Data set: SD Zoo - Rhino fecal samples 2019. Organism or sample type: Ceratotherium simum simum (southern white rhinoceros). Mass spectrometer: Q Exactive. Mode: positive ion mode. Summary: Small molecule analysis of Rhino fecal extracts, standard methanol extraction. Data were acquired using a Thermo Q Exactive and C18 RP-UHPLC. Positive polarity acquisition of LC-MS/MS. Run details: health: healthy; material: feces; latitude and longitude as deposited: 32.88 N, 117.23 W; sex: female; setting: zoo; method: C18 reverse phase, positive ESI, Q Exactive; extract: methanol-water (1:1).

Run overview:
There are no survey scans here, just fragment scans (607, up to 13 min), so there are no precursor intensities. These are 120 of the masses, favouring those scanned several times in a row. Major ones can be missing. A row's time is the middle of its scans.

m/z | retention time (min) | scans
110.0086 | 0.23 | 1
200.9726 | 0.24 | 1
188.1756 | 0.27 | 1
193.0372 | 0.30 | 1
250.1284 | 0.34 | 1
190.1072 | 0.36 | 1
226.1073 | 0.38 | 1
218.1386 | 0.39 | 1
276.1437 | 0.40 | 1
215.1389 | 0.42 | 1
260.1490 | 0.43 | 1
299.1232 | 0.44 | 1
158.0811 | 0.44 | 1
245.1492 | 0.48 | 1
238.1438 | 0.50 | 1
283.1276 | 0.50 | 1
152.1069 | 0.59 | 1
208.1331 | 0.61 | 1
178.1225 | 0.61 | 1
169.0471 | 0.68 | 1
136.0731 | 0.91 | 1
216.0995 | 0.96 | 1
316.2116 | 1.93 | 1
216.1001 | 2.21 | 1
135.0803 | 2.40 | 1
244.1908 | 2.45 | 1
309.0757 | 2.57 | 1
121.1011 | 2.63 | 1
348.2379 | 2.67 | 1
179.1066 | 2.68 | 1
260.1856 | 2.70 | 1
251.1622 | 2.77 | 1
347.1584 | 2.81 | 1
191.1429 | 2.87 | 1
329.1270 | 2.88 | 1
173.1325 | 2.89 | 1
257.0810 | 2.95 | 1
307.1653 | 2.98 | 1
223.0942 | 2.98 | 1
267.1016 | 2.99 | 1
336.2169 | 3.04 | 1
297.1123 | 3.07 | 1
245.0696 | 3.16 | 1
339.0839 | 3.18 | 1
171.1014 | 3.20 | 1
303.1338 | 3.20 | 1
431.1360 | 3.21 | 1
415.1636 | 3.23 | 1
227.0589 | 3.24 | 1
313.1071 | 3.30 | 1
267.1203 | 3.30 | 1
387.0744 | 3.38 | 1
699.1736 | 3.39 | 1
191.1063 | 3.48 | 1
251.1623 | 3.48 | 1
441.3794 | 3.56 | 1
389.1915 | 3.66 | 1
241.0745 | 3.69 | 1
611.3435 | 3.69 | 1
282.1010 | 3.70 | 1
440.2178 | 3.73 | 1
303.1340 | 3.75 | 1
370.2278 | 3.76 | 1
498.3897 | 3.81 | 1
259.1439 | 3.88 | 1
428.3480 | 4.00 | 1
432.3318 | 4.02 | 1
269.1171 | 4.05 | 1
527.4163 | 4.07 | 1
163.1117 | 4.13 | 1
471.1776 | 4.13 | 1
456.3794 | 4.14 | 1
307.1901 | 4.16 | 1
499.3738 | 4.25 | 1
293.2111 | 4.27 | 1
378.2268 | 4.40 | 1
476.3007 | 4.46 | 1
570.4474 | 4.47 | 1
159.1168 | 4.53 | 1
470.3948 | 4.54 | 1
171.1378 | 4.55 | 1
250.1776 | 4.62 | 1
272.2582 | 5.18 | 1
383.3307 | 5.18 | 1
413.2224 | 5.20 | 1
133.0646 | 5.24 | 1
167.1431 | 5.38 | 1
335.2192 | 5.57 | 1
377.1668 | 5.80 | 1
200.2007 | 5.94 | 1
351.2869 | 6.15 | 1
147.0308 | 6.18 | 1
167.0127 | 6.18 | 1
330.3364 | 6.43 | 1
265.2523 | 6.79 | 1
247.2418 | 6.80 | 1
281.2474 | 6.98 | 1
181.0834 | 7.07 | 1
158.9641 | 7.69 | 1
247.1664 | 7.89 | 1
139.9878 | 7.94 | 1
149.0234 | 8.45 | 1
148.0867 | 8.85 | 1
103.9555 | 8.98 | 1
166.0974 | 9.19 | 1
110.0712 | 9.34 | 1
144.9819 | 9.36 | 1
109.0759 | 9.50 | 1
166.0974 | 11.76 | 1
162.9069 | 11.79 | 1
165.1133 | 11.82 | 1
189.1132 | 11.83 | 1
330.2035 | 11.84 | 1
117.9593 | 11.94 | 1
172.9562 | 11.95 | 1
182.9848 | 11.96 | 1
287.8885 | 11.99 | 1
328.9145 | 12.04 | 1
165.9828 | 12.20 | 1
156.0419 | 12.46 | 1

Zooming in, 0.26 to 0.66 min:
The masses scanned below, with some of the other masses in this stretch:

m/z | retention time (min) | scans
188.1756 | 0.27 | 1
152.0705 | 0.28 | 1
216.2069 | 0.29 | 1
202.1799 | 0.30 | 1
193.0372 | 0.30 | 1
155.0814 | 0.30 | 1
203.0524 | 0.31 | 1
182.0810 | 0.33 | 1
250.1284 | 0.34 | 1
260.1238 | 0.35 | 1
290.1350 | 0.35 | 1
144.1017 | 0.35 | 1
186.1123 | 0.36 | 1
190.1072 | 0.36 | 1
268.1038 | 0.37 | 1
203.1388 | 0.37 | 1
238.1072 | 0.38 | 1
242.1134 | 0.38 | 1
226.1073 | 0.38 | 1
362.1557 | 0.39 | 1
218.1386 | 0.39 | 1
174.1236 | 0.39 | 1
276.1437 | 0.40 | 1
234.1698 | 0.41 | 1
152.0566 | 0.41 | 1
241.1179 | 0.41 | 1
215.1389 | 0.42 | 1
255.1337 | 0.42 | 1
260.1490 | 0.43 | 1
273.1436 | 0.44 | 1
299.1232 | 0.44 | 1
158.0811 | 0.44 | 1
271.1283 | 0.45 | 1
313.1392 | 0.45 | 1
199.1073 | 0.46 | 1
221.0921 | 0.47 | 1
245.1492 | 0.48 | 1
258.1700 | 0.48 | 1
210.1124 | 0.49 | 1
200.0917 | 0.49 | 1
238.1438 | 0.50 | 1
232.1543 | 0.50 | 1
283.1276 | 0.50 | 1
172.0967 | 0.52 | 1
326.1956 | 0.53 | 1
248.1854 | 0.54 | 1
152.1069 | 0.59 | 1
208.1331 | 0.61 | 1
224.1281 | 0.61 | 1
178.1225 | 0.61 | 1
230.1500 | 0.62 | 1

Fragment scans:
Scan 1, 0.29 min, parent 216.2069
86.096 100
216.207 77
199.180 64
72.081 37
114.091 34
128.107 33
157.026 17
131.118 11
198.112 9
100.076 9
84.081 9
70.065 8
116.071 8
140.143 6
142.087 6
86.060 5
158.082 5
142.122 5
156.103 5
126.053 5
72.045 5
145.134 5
Likely formula C11H25N3O ([M+H]+, ion C11H26N3O+). (p = 0.98).
Ranked candidates for C11H25N3O [M+H]+:
- CC(=O)NCCCCNCCCCCN (in silico): 11%
- CC(=O)NCCCCCNCCCCN (in silico): 5%
- none of these: 84%

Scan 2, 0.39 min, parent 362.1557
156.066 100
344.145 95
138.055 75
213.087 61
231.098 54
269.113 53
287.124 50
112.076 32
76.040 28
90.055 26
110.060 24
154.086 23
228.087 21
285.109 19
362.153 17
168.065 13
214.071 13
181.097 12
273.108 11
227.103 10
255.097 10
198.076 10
Likely formula C14H23N3O8 ([M+H]+, ion C14H24N3O8+). (p = 0.97)

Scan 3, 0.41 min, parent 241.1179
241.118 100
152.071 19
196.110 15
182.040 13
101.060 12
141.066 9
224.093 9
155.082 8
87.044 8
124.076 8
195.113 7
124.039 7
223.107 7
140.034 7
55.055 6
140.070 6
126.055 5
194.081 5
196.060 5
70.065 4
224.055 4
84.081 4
Composition C11H17N2O4+; not identified further. (p = 0.91)

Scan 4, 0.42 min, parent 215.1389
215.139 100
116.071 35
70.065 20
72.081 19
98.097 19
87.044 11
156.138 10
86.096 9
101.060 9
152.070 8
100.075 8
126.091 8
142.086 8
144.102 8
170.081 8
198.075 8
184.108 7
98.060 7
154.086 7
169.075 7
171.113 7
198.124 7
Likely formula C10H18N2O3 ([M+H]+, ion C10H19N2O3+). (p = 0.97) Likely class: Carboxylic acids and derivatives.

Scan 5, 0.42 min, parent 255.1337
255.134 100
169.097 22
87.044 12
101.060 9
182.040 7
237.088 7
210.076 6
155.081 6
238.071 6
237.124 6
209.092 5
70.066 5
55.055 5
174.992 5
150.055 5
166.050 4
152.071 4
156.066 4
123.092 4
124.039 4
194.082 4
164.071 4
Fragment formulas: 237.124 C12H17N2O3+, 210.076 C10H12NO4+, 169.097 C8H13N2O2+, 155.081 C7H11N2O2+, 101.060 C5H9O2+, 87.044 C4H7O2+. Composition C12H19N2O4+; not identified further. (p = 0.96)

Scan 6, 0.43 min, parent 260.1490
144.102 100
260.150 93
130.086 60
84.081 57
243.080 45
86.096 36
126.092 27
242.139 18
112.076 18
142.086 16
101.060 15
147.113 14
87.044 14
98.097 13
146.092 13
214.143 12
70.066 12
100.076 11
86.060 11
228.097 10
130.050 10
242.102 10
Fragment formulas: 242.139 C12H20NO4+, 144.102 C7H14NO2+, 130.086 C6H12NO2+, 126.092 C7H12NO+, 86.096 C5H12N+, 84.081 C5H10N+. Likely formula C12H21NO5 ([M+H]+, ion C12H22NO5+). (p = 0.93) Likely class: Carboxylic acids and derivatives.

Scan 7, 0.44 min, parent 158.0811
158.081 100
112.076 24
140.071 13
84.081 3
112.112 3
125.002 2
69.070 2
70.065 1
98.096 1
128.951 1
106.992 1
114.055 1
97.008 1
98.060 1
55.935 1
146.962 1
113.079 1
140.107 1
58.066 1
Assigned ions: 140.071 C7H10NO2+, 112.076 C6H10NO+, 84.081 C5H10N+. Likely formula C7H11NO3 ([M+H]+, ion C7H12NO3+). (p = 0.83)

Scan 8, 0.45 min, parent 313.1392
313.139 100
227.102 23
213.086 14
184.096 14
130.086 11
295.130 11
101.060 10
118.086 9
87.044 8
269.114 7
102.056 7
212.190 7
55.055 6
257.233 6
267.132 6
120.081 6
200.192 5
Composition C14H21N2O6+; not identified further. (p = 0.90)

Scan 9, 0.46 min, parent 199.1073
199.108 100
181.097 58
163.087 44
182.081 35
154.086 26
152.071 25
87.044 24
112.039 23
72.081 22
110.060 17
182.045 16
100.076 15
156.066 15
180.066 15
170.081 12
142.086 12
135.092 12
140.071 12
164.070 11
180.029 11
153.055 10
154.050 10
Assigned ions: 182.081 C9H12NO3+, 181.097 C9H13N2O2+, 163.087 C9H11N2O+, 154.086 C8H12NO2+, 152.071 C8H10NO2+, 87.044 C4H7O2+. Composition C9H15N2O3+; not identified further. (p = 0.99)

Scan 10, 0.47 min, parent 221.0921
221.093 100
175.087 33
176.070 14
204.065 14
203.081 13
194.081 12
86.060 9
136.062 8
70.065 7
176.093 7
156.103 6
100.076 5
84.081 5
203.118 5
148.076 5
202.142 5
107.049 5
Fragment formulas: 204.065 C11H10NO3+, 176.070 C10H10NO2+, 175.087 C10H11N2O+. Composition C11H13N2O3+; not identified further. (p = 1.00).
Ranked candidates for C11H12N2O3 [M+H]+:
- 5-hydroxy-l-tryptophan, NC(Cc1c[nH]c2ccc(O)cc12)C(=O)O: 26%
- 2-hydroxy-tryptophan, NC(Cc1c(O)[nH]c2ccccc12)C(=O)O: 3%
- none of these: 71%

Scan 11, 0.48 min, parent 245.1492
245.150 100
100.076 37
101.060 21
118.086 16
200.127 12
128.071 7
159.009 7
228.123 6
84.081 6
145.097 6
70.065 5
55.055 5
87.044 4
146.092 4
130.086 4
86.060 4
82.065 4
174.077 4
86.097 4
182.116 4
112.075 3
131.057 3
Assigned product ions: 228.123 C11H18NO4+, 200.127 C10H18NO3+, 128.071 C6H10NO2+, 118.086 C5H12NO2+, 101.060 C5H9O2+, 100.076 C5H10NO+. Composition C11H21N2O4+; not identified further. (p = 1.00)

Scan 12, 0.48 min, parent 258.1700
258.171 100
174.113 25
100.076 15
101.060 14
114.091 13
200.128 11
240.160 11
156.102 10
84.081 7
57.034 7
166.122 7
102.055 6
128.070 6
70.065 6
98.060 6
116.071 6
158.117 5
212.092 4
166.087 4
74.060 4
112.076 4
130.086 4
Assigned product ions: 174.113 C8H16NO3+, 101.060 C5H9O2+, 100.076 C5H10NO+. Composition C13H24NO4+; not identified further. (p = 0.98)

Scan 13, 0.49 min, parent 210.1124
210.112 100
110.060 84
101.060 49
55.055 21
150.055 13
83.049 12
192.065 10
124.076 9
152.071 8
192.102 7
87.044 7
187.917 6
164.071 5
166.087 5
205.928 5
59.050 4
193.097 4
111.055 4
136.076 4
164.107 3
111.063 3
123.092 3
Assigned product ions: 110.060 C6H8NO+, 101.060 C5H9O2+, 55.055 C4H7+. Composition C11H16NO3+; not identified further. (p = 0.99).
Ranked candidates for C11H15NO3 [M+H]+:
- 5-(4-methyl-2-oxo-1-pyridinyl)pentanoic acid, Cc1ccn(CCCCC(=O)O)c(=O)c1: 6%
- 5-(3-methyl-2-oxo-1-pyridinyl)pentanoic acid, Cc1cccn(CCCCC(=O)O)c1=O: 4%
- none of these: 90%

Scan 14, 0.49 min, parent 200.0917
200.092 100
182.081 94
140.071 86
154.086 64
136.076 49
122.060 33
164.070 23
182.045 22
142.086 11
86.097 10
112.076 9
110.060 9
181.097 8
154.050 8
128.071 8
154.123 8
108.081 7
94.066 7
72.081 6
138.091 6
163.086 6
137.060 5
Fragments: 182.081 C9H12NO3+, 164.070 C9H10NO2+, 154.086 C8H12NO2+, 140.071 C7H10NO2+, 136.076 C8H10NO+, 122.060 C7H8NO+. Composition C9H14NO4+; not identified further. (p = 1.00)

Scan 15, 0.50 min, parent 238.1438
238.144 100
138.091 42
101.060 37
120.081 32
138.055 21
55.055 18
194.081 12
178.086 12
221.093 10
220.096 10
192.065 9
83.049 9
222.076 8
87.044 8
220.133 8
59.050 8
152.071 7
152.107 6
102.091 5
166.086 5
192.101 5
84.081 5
Composition C13H20NO3+; not identified further. (p = 0.98).
Ranked candidates for C13H19NO3 [M+H]+:
- 7-Angelylretronecine, CC=C(C)C(=O)OC1CCN2CC=C(CO)C12: 7%
- CC=C(C)C(=O)OCC1=CCC2CCC(O)N12: 4%
- none of these: 89%

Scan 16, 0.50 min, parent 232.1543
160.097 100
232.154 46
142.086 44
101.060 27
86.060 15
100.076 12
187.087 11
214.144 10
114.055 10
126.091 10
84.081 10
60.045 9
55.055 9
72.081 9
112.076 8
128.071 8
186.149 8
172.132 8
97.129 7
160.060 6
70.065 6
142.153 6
Assigned ions: 160.097 C7H14NO3+, 142.086 C7H12NO2+, 101.060 C5H9O2+, 86.060 C4H8NO+. Composition C11H22NO4+; not identified further. (p = 0.99)

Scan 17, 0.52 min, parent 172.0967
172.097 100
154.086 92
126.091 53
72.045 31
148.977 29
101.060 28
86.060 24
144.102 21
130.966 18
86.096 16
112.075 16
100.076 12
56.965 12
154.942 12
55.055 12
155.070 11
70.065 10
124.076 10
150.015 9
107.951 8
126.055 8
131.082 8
Assigned ions: 154.086 C8H12NO2+, 126.091 C7H12NO+, 101.060 C5H9O2+, 72.045 C3H6NO+. Likely formula C8H13NO3 ([M+H]+, ion C8H14NO3+). (p = 0.83)

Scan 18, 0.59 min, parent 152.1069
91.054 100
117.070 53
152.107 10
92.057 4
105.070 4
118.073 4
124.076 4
Composition C9H14NO+; not identified further. (p = 1.00)

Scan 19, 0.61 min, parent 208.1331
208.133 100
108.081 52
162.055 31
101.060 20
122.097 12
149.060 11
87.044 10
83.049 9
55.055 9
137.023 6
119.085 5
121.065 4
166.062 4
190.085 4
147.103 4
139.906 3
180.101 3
Composition C12H18NO2+; not identified further. (p = 1.00)

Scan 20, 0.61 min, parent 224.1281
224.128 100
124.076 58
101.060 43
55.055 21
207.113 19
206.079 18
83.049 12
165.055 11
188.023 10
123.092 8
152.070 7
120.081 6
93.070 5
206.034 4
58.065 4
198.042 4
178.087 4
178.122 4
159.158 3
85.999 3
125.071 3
Composition C12H18NO3+; not identified further. (p = 0.95)

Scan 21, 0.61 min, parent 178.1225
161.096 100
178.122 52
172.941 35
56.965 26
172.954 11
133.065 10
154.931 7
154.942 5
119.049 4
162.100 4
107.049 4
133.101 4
Composition C11H16NO+; not identified further. (p = 1.00)

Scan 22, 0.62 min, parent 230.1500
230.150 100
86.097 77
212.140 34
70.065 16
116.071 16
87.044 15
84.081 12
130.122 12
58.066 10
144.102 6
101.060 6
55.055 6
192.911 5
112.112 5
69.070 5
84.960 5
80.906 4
Fragments: 116.071 C5H10NO2+, 86.097 C5H12N+, 70.065 C4H8N+. Composition C10H20N3O3+; not identified further. (p = 0.99) Likely class: Carboxylic acids and derivatives.

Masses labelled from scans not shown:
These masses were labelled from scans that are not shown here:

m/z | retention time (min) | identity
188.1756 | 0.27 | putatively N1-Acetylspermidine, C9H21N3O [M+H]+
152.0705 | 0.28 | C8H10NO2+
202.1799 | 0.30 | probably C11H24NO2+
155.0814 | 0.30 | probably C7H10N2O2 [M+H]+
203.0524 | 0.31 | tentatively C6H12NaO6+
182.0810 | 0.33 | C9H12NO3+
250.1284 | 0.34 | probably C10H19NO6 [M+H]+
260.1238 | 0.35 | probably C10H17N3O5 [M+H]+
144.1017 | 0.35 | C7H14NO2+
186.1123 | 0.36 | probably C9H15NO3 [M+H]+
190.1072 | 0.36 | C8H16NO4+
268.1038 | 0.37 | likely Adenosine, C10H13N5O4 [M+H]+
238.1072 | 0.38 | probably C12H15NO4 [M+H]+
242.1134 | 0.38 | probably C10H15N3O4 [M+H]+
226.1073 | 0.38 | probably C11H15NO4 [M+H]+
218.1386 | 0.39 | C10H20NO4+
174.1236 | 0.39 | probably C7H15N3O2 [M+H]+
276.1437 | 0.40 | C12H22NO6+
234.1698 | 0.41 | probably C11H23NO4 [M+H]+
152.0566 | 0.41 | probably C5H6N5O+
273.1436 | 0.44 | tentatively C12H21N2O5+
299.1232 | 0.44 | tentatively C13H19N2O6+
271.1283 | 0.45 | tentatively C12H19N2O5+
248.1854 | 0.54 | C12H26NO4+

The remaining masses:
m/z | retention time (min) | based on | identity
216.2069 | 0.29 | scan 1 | probably C11H25N3O [M+H]+
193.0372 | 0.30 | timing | probably [M+K]+ of the molecule that gives 155.0814 (C7H10N2O2)
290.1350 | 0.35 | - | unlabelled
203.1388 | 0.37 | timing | probably [M+NH4]+ of the molecule that gives 186.1123 (C9H15NO3)
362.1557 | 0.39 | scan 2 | probably C14H23N3O8 [M+H]+
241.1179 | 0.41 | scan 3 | C11H17N2O4+
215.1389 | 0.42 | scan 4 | probably C10H18N2O3 [M+H]+
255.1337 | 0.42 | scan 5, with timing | probably [M+NH4]+ of the molecule that gives 238.1072 (C12H15NO4)
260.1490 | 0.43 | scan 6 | probably C12H21NO5 [M+H]+
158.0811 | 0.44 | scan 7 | probably C7H11NO3 [M+H]+
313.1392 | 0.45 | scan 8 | C14H21N2O6+
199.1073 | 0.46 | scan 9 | C9H15N2O3+
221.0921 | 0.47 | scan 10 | C11H13N2O3+
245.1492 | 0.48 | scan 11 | C11H21N2O4+
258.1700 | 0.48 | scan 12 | C13H24NO4+
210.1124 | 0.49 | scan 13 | C11H16NO3+
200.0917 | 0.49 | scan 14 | C9H14NO4+
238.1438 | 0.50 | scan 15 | C13H20NO3+
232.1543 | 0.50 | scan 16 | C11H22NO4+
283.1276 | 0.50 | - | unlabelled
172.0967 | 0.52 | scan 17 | probably C8H13NO3 [M+H]+
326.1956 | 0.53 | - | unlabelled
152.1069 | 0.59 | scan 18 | C9H14NO+
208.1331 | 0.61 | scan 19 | C12H18NO2+
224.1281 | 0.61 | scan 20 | C12H18NO3+
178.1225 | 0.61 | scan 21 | C11H16NO+
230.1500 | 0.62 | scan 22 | C10H20N3O3+

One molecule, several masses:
- At 0.30 min, 2 masses probably come from one molecule, C7H10N2O2: 155.0814 [M+H]+ and 193.0372 [M+K]+.
- At 0.36 min, 2 masses probably come from one molecule, C9H15NO3: 186.1123 [M+H]+ and 203.1388 [M+NH4]+.
- At 0.38 min, 2 masses probably come from one molecule, C12H15NO4: 238.1072 [M+H]+ and 255.1337 [M+NH4]+.